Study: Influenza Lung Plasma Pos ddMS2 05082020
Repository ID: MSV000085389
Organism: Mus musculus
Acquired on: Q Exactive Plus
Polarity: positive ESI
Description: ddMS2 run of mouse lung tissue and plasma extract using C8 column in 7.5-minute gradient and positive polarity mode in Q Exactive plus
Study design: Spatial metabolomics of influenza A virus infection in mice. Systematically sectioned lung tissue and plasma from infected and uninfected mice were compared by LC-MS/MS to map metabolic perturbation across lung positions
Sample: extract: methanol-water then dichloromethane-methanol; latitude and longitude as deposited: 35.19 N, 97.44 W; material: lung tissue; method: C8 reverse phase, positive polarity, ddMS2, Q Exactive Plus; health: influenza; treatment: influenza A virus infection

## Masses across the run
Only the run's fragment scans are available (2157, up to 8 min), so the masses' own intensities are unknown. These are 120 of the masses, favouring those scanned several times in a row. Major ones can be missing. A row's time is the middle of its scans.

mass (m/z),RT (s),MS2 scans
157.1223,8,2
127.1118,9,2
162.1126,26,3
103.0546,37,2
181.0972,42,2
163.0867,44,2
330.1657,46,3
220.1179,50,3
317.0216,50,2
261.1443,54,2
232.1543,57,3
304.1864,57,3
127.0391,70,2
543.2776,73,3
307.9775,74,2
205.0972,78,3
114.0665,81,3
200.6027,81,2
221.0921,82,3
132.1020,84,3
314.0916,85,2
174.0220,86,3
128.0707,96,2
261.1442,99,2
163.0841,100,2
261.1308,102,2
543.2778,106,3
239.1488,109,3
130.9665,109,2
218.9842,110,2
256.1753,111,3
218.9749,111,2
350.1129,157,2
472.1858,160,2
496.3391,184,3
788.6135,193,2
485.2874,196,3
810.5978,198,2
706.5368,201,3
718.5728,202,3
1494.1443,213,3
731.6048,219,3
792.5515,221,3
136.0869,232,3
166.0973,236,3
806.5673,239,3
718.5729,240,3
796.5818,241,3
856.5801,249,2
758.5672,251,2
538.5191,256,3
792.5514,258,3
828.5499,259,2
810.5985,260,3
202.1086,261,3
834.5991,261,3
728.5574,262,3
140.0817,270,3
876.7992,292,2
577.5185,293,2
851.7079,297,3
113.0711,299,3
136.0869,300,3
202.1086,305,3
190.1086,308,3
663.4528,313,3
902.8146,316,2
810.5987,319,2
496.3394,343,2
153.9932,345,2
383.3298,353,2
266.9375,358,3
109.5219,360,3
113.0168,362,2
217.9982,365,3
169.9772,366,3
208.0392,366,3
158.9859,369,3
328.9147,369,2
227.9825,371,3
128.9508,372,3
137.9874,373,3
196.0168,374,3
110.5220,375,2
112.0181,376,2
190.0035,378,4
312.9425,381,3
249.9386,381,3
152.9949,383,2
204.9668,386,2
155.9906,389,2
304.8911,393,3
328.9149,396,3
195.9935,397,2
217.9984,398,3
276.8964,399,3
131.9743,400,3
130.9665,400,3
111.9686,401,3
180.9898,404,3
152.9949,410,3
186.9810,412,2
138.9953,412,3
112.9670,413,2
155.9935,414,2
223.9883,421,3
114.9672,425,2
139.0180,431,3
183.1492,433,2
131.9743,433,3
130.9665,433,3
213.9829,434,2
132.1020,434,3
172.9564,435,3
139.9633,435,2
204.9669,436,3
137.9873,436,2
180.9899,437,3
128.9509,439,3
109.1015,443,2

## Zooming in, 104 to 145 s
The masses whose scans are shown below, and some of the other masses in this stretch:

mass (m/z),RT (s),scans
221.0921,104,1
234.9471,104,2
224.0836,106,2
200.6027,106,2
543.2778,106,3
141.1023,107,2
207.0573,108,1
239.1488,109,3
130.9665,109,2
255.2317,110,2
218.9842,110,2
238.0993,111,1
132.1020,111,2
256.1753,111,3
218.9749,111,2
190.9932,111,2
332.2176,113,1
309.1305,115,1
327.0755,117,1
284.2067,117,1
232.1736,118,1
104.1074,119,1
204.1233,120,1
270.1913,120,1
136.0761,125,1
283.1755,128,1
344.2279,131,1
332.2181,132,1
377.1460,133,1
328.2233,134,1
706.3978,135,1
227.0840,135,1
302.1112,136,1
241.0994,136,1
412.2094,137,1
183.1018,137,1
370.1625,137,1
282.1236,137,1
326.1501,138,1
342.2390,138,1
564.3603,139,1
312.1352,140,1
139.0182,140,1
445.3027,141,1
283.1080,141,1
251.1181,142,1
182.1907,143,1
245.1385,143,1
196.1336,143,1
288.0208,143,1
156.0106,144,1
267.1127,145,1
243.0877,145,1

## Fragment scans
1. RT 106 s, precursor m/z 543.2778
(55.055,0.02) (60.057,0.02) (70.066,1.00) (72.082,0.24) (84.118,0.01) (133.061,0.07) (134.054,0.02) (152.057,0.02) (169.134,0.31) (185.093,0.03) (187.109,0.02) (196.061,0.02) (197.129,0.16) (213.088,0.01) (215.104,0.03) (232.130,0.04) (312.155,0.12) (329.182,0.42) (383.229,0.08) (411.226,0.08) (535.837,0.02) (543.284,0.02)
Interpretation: C23H39N6O9+; most likely C23H38N6O9 as [M+H]+. No structure assigned.
Chance of each structure for C23H38N6O9 [M+H]+:
  CC(C)C(N)C(=O)NC(CC(=O)O)C(=O)N1CCCC1C(=O)NC(C(=O)NC(CC(N)=O)C(=O)O)C(C)C (in silico) (0.20)
  other (0.80)
Peaks:
  543.284 precursor
  411.226 C19H31N4O6+
  197.129 C10H17N2O2+
  169.134 C9H17N2O+
  133.061 C4H9N2O3+
  72.082 C4H10N+
  70.066 C4H8N+

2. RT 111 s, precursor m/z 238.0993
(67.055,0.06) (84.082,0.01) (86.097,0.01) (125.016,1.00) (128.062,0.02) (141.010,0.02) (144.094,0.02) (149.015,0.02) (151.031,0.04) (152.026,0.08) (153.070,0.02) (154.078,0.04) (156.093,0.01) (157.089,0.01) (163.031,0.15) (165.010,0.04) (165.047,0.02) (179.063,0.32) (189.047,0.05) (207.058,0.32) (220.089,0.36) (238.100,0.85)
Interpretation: Neutral formula C13H16ClNO ([M+H]+); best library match Ketamine, SMILES CNC1(c2ccccc2Cl)CCCCC1=O.
Peaks:
  238.100 precursor
  220.089 C13H15ClN+ (loss of H2O)
  207.058 C12H12ClO+ (loss of CH5N)
  189.047 C12H10Cl+
  179.063 C11H12Cl+ (loss of C2H5NO)
  165.047 C10H10Cl+ (loss of C3H7NO)
  165.010 C9H6ClO+ (loss of C4H11N)
  163.031 C10H8Cl+ (loss of C3H9NO)
  152.026 C8H7ClN+ (loss of C5H10O)
  151.031 C9H8Cl+ (loss of C4H9NO)
  149.015 C9H6Cl+ (loss of C4H11NO)
  141.010 C7H6ClO+ (loss of C6H11N)
  125.016 C7H6Cl+ chlorobenzyl
  67.055 C5H7+

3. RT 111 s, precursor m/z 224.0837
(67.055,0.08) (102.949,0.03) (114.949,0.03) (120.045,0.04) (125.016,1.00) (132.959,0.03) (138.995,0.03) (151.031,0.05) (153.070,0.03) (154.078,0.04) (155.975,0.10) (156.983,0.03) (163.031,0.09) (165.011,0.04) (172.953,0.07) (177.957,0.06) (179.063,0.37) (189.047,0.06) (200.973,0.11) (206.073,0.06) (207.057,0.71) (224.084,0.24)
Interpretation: Ion formula C12H15ClNO+; adduct and structure open. Class: Benzene and substituted derivatives.
Peaks:
  224.084 precursor
  207.057 C12H12ClO+ (loss of NH3)
  206.073 C12H13ClN+ (loss of H2O)
  189.047 C12H10Cl+ (loss of H2O + NH3)
  179.063 C11H12Cl+ (loss of CH3NO)
  165.011 C9H6ClO+ (loss of C3H9N)
  163.031 C10H8Cl+ (loss of C2H7NO)
  151.031 C9H8Cl+ (loss of C3H7NO)
  125.016 C7H6Cl+ (loss of C5H9NO)
  120.045 C7H6NO+
  67.055 C5H7+

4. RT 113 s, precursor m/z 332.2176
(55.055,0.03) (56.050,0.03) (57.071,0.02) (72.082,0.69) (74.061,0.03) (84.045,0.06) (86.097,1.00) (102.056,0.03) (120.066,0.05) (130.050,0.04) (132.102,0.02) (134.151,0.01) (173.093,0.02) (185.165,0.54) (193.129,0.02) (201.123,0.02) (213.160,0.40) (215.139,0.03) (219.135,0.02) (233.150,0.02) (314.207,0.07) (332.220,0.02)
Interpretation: C15H30N3O5+; most likely C15H29N3O5 as [M+H]+. No structure assigned.
Chance of each structure for C15H29N3O5 [M+H]+:
  Leu-Val-Thr, CC(C)CC(N)C(=O)NC(C(=O)NC(C(=O)O)C(C)O)C(C)C (0.09)
  Ile-Val-Thr, CCC(C)C(N)C(=O)NC(C(=O)NC(C(=O)O)C(C)O)C(C)C (0.03)
  other (0.88)
Peaks:
  332.220 precursor
  213.160 C11H21N2O2+
  185.165 C10H21N2O+
  130.050 C5H8NO3+
  120.066 C4H10NO3+
  86.097 C5H12N+
  84.045 C4H6NO+
  72.082 C4H10N+

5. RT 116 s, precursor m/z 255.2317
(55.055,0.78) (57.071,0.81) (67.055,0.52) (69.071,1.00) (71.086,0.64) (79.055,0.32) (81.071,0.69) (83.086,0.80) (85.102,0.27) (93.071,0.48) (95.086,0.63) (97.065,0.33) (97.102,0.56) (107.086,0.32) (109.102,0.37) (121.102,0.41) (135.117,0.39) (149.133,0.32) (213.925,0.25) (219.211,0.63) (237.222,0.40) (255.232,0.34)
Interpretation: Ion formula C16H31O2+; adduct and structure open.
Peaks:
  255.232 precursor
  237.222 C16H29O+ (loss of H2O)
  219.211 C16H27+ (loss of 2 H2O)
  135.117 C10H15+
  121.102 C9H13+
  109.102 C8H13+
  107.086 C8H11+
  97.102 C7H13+
  97.065 C6H9O+
  95.086 C7H11+
  93.071 C7H9+
  85.102 C6H13+
  83.086 C6H11+
  81.071 C6H9+
  79.055 C6H7+
  71.086 C5H11+
  69.071 C5H9+
  67.055 C5H7+
  57.071 C4H9+
  55.055 C4H7+

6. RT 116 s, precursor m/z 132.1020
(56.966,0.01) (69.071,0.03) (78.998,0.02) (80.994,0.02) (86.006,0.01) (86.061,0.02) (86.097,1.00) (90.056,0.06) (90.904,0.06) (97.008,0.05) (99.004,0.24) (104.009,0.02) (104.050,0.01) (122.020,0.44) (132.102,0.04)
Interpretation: C6H14NO2+; most likely C6H13NO2 as [M+H]+. No structure assigned.
Chance of each structure for C6H13NO2 [M+H]+:
  Leucine, CC(C)CC(N)C(=O)O (0.25)
  Isoleucine, CCC(C)C(N)C(=O)O (0.13)
  Norleucine, CCCCC(N)C(=O)O (0.03)
  other (0.59)
Peaks:
  132.102 precursor
  90.056 C3H8NO2+ (loss of C3H6)
  86.097 C5H12N+ (loss of CH2O2)

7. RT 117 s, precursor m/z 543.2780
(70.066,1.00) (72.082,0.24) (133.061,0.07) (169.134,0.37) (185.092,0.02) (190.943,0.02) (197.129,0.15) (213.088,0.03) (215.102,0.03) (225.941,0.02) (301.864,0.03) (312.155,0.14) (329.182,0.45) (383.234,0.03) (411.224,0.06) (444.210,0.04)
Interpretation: C23H39N6O9+; most likely C23H38N6O9 as [M+H]+. No structure assigned.
Chance of each structure for C23H38N6O9 [M+H]+:
  CC(C)C(N)C(=O)NC(CC(=O)O)C(=O)N1CCCC1C(=O)NC(C(=O)NC(CC(N)=O)C(=O)O)C(C)C (in silico) (0.20)
  other (0.80)
Peaks:
  444.210 C18H30N5O8+ (loss of C5H9NO)
  411.224 C19H31N4O6+
  197.129 C10H17N2O2+
  169.134 C9H17N2O+
  133.061 C4H9N2O3+
  72.082 C4H10N+
  70.066 C4H8N+

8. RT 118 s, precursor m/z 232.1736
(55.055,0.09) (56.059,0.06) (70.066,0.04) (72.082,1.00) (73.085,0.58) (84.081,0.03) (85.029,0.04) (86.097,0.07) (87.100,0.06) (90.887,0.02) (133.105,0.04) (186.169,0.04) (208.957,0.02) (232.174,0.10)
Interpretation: C11H23N2O3+; most likely C11H22N2O3 as [M+H]+. No structure assigned. What was isolated is the M+1 isotope of that ion.

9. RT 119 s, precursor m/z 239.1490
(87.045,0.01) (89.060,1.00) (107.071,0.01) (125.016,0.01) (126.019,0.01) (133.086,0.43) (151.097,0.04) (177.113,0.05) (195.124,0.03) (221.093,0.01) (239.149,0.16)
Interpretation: Ion formula C10H23O6+; adduct and structure open. Class: Organooxygen compounds.
Peaks:
  239.149 precursor
  177.113 C8H17O4+ (loss of C2H6O2)
  151.097 C6H15O4+ (loss of C4H8O2)
  133.086 C6H13O3+
  89.060 C4H9O2+

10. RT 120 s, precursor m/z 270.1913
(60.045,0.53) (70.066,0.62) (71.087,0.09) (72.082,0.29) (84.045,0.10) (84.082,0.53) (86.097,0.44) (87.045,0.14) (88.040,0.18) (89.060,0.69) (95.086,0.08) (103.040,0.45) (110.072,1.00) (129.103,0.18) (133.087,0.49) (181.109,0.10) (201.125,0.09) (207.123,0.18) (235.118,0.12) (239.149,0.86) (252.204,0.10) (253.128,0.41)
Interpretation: Small ions: 110.072 C5H8N3+, 86.097 C5H12N+, 84.082 C5H10N+, 72.082 C4H10N+, 71.087 C5H11+, 70.066 C4H8N+, 60.045 C2H6NO+. Possible markers: 110.072 (histidine immonium), 86.097 (leucine or isoleucine immonium), 84.082 (lysine or pipecolate immonium).

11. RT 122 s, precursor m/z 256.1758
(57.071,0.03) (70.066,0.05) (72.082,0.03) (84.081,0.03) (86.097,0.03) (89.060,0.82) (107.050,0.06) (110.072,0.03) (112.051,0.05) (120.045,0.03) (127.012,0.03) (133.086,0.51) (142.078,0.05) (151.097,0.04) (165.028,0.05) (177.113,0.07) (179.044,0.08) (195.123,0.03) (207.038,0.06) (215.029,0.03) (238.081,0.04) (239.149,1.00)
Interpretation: Likely pentaethylene glycol, OCCOCCOCCOCCOCCO (C10H22O6, [M+NH4]+).
Chance of each structure for C10H22O6 [M+NH4]+:
  pentaethylene glycol, OCCOCCOCCOCCOCCO (0.88)
  other (0.12)
Peaks:
  239.149 C10H23O6+ (loss of NH3)
  177.113 C8H17O4+ (*CCOCCOCCOCCO)
  151.097 C6H15O4+ (*OCCOCCOCCO)
  133.086 C6H13O3+ (*CCOCCOCCO)
  107.050 C7H7O+
  89.060 C4H9O2+ (*CCOCCO)

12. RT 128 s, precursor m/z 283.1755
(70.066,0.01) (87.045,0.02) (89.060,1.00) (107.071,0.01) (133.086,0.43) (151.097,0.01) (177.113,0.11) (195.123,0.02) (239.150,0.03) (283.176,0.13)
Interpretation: Hexaethylene glycol, C12H26O7, [M+H]+, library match (level 2). SMILES OCCOCCOCCOCCOCCOCCO.
Peaks:
  283.176 precursor
  239.150 C10H23O6+ (loss of C2H4O)
  195.123 C8H19O5+ (*OCCOCCOCCOCCO)
  177.113 C8H17O4+ (*CCOCCOCCOCCO)
  151.097 C6H15O4+ (*OCCOCCOCCO)
  133.086 C6H13O3+ (*CCOCCOCCO)
  89.060 C4H9O2+ (*CCOCCO)
  87.045 C4H7O2+

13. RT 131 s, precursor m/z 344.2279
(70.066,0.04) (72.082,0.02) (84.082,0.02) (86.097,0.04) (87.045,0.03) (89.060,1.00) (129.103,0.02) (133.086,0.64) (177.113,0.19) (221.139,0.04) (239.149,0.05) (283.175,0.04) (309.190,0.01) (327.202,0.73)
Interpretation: C14H30O8, seen as [M+NH4]+; assigned to heptaethylene glycol, OCCOCCOCCOCCOCCOCCOCCO.
Chance of each structure for C14H30O8 [M+NH4]+:
  heptaethylene glycol, OCCOCCOCCOCCOCCOCCOCCO (0.95)
  other (0.05)
Peaks:
  327.202 C14H31O8+ (loss of NH3)
  239.149 C10H23O6+ (*OCCOCCOCCOCCOCCO)
  177.113 C8H17O4+ (*CCOCCOCCOCCO)
  133.086 C6H13O3+ (*CCOCCOCCO)
  89.060 C4H9O2+ (*CCOCCO)

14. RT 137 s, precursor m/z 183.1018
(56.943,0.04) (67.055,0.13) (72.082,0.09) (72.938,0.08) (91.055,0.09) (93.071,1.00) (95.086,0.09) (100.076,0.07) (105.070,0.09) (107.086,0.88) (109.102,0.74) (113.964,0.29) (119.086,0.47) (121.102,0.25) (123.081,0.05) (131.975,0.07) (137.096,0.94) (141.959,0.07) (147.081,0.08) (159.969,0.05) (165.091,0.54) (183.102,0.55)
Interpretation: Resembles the [M+H]+ spectrum of Terrein (CCCC1CC(=O)C(=O)C1=O, m/z 155.0703); the precursor differs by +C2H4. Likely C10H14O3, observed as [M+H]+. Treat the relationship as a lead only.
Peaks:
  183.102 precursor
  165.091 C10H13O2+ (loss of H2O)
  147.081 C10H11O+ (loss of 2 H2O)
  137.096 C9H13O+ (loss of CH2O2)
  123.081 C8H11O+ (loss of C2H4O2)
  121.102 C9H13+ (loss of CH2O3)
  119.086 C9H11+ (loss of CH2O2 + H2O)
  109.102 C8H13+ (loss of C2H2O3)
  107.086 C8H11+ (loss of C2H4O3)
  105.070 C8H9+ (loss of C2H6O3)
  95.086 C7H11+ (loss of C3H4O3)
  93.071 C7H9+ (loss of C3H6O3)
  91.055 C7H7+ (loss of C3H8O3)
  67.055 C5H7+

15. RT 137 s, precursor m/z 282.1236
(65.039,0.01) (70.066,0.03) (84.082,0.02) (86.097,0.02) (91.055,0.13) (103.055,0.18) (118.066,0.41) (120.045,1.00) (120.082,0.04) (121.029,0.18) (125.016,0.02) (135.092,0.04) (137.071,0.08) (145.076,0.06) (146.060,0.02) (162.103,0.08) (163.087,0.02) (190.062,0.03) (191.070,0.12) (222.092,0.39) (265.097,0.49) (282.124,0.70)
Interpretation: Ion formula probably C16H16N3O2+.
Peaks:
  282.124 precursor
  265.097 C16H13N2O2+ (loss of NH3)
  222.092 C15H12NO+ (loss of CH4N2O)
  191.070 C9H9N3O2+•
  162.103 C9H12N3+
  145.076 C9H9N2+
  137.071 C7H9N2O+
  121.029 C7H5O2+
  120.045 C7H6NO+
  118.066 C8H8N+
  103.055 C8H7+
  91.055 C7H7+

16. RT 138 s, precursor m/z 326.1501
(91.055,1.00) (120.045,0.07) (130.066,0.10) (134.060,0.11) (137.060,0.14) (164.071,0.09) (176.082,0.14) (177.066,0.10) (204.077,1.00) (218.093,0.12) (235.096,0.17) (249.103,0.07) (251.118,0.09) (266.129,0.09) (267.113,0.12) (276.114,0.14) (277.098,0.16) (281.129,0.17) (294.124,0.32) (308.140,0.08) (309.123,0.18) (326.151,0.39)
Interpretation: C18H20N3O3+; most likely C18H19N3O3 as [M+H]+. No structure assigned.
Peaks:
  326.151 precursor
  308.140 C18H18N3O2+ (loss of H2O)
  294.124 C17H16N3O2+ (loss of CH4O)
  281.129 C17H17N2O2+ (loss of CH3NO)
  277.098 C17H13N2O2+
  276.114 C17H14N3O+
  267.113 C16H15N2O2+ (loss of C2H5NO)
  266.129 C16H16N3O+ (loss of C2H4O2)
  251.118 C16H15N2O+ (loss of C2H5NO2)
  249.103 C16H13N2O+ (loss of C2H7NO2)
  235.096 C11H13N3O3+•
  218.093 C11H12N3O2+
  204.077 C10H10N3O2+
  177.066 C9H9N2O2+
  176.082 C9H10N3O+
  164.071 C9H10NO2+
  137.060 C8H9O2+
  134.060 C8H8NO+
  130.066 C9H8N+
  120.045 C7H6NO+
  91.055 C7H7+

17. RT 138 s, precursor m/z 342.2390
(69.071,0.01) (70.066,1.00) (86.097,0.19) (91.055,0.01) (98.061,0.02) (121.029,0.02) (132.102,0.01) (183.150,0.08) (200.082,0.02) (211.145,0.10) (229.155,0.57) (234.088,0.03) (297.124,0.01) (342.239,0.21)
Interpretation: [M+H]+, C17H31N3O4, CCC(C)C(N)C(=O)N1CCCC1C(=O)NC(C(=O)O)C(C)CC, diprotin A [level 2] Stereochemistry is not determined.
Peaks:
  342.239 precursor
  229.155 C11H21N2O3+
  211.145 C11H19N2O2+
  183.150 C10H19N2O+
  132.102 C6H14NO2+
  98.061 C5H8NO+
  86.097 C5H12N+
  70.066 C4H8N+
  69.071 C5H9+

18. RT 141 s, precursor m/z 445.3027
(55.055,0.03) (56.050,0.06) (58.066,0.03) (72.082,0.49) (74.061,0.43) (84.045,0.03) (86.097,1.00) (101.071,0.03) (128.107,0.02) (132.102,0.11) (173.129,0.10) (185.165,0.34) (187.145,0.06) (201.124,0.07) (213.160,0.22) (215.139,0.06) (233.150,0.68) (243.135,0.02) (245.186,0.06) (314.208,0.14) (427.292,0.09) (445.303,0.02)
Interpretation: C21H41N4O6+; most likely C21H40N4O6 as [M+H]+. No structure assigned.
Peaks:
  445.303 precursor
  427.292 C21H39N4O5+ (loss of H2O)
  314.208 C15H28N3O4+
  245.186 C12H25N2O3+
  233.150 C10H21N2O4+
  215.139 C10H19N2O3+
  213.160 C11H21N2O2+
  201.124 C9H17N2O3+
  187.145 C9H19N2O2+
  185.165 C10H21N2O+
  173.129 C8H17N2O2+
  132.102 C6H14NO2+
  86.097 C5H12N+
  74.061 C3H8NO+
  72.082 C4H10N+
  56.050 C3H6N+

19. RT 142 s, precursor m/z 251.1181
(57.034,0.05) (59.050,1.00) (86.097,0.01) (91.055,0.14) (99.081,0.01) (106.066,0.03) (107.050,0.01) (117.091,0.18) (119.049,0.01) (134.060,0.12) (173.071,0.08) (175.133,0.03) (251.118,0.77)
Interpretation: C16H15N2O+; most likely C16H14N2O as [M+H]+. No structure assigned.
Chance of each structure for C16H14N2O [M+H]+:
  4-(2-benzyl-1H-imidazol-5-yl)phenol, Oc1ccc(-c2cnc(Cc3ccccc3)[nH]2)cc1 (0.18)
  3-(2-benzyl-1H-imidazol-5-yl)phenol, Oc1cccc(-c2cnc(Cc3ccccc3)[nH]2)c1 (0.08)
  Oc1ccccc1-c1cnc(Cc2ccccc2)[nH]1 (in silico) (0.04)
  other (0.70)
Peaks:
  251.118 precursor
  173.071 C10H9N2O+ (loss of C6H6)
  134.060 C8H8NO+
  91.055 C7H7+
  59.050 C3H7O+
  57.034 C3H5O+

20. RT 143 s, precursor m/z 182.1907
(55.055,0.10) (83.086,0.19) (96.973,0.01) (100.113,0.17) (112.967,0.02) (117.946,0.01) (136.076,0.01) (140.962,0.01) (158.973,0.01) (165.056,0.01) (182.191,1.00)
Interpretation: Ion formula C12H24N+; adduct and structure open.
Peaks:
  182.191 precursor
  100.113 C6H14N+ (loss of C6H10)
  83.086 C6H11+ (loss of C6H13N)
  55.055 C4H7+

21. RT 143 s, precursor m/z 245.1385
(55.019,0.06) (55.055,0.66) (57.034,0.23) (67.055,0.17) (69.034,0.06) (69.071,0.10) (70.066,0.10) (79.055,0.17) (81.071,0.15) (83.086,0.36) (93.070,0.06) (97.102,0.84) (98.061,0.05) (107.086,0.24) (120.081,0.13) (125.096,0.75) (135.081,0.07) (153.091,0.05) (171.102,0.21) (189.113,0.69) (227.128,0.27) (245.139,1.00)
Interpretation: Formula C12H20O5 ([M+H]+), rings plus double bonds: 3. No structure assigned.
Peaks:
  245.139 precursor
  227.128 C12H19O4+ (loss of H2O)
  189.113 C9H17O4+ (loss of C3H4O)
  171.102 C9H15O3+ (loss of C3H6O2)
  153.091 C9H13O2+ (loss of C3H8O3)
  135.081 C9H11O+
  125.096 C8H13O+
  107.086 C8H11+
  97.102 C7H13+
  93.070 C7H9+
  83.086 C6H11+
  81.071 C6H9+
  79.055 C6H7+
  69.071 C5H9+
  69.034 C4H5O+
  67.055 C5H7+
  57.034 C3H5O+
  55.055 C4H7+
  55.019 C3H3O+

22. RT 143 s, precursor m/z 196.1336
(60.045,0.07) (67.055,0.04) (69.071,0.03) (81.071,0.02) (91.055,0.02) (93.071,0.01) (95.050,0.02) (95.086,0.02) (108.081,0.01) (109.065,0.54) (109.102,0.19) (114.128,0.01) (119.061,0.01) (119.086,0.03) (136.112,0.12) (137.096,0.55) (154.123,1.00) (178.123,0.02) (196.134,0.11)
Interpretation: Ion formula C11H18NO2+; adduct and structure open.
Peaks:
  196.134 precursor
  154.123 C9H16NO+ (loss of C2H2O)
  137.096 C9H13O+ (loss of C2H5NO)
  136.112 C9H14N+ (loss of C2H4O2)
  109.102 C8H13+ (loss of C3H5NO2)
  109.065 C7H9O+ (loss of C4H9NO)
  60.045 C2H6NO+

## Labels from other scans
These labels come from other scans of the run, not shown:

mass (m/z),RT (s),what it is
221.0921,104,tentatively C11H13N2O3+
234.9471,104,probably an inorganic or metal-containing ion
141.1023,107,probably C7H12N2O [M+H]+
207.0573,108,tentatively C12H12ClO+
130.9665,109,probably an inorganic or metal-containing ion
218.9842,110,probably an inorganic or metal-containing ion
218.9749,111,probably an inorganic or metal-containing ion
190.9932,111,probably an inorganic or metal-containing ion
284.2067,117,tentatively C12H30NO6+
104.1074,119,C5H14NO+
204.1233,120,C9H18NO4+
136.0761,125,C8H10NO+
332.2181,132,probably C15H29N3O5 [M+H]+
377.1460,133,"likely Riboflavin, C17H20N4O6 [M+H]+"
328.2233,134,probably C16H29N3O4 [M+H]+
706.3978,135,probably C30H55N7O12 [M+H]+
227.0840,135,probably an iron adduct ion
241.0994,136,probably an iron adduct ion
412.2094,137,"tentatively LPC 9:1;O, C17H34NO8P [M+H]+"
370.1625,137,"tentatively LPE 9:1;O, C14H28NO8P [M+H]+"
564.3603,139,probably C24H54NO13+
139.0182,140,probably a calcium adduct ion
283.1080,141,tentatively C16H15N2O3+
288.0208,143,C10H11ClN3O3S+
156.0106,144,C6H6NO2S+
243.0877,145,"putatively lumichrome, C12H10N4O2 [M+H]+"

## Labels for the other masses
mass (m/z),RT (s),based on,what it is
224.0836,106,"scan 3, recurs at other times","C12H15ClNO+ (perhaps background, or a peak's tail)"
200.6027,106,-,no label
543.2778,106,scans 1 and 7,probably C23H38N6O9 [M+H]+
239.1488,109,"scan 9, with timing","probably [M+H]+ of the molecule that gives 256.1753 (likely pentaethylene glycol), usually a lab contaminant"
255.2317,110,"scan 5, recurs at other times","C16H31O2+ (perhaps background, or a peak's tail)"
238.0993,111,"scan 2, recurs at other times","putatively Ketamine, C13H16ClNO [M+H]+ (perhaps background, or a peak's tail)"
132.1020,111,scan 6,probably C6H13NO2 [M+H]+
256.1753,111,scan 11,"likely pentaethylene glycol, C10H22O6 [M+NH4]+, usually a lab contaminant"
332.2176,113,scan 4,probably C15H29N3O5 [M+H]+
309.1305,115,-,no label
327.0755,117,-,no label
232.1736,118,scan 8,perhaps an isotope peak of C11H23N2O3+
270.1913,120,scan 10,no label
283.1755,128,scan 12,"putatively Hexaethylene glycol, C12H26O7 [M+H]+, usually a lab contaminant"
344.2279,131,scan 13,"heptaethylene glycol, C14H30O8 [M+NH4]+, usually a lab contaminant"
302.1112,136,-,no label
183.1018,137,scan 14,probably C10H14O3 [M+H]+
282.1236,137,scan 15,tentatively C16H16N3O2+
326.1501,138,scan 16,probably C18H19N3O3 [M+H]+
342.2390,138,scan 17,"putatively diprotin A or an isomer, C17H31N3O4 [M+H]+"
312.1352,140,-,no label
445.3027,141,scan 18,probably C21H40N4O6 [M+H]+
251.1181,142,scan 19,probably C16H14N2O [M+H]+
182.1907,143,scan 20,C12H24N+
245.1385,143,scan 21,probably C12H20O5 [M+H]+
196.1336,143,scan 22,C11H18NO2+
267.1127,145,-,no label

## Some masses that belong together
- At 111 s, 2 masses probably come from one molecule, likely pentaethylene glycol (C10H22O6), usually a lab contaminant: 256.1753 [M+NH4]+ and 239.1488 [M+H]+.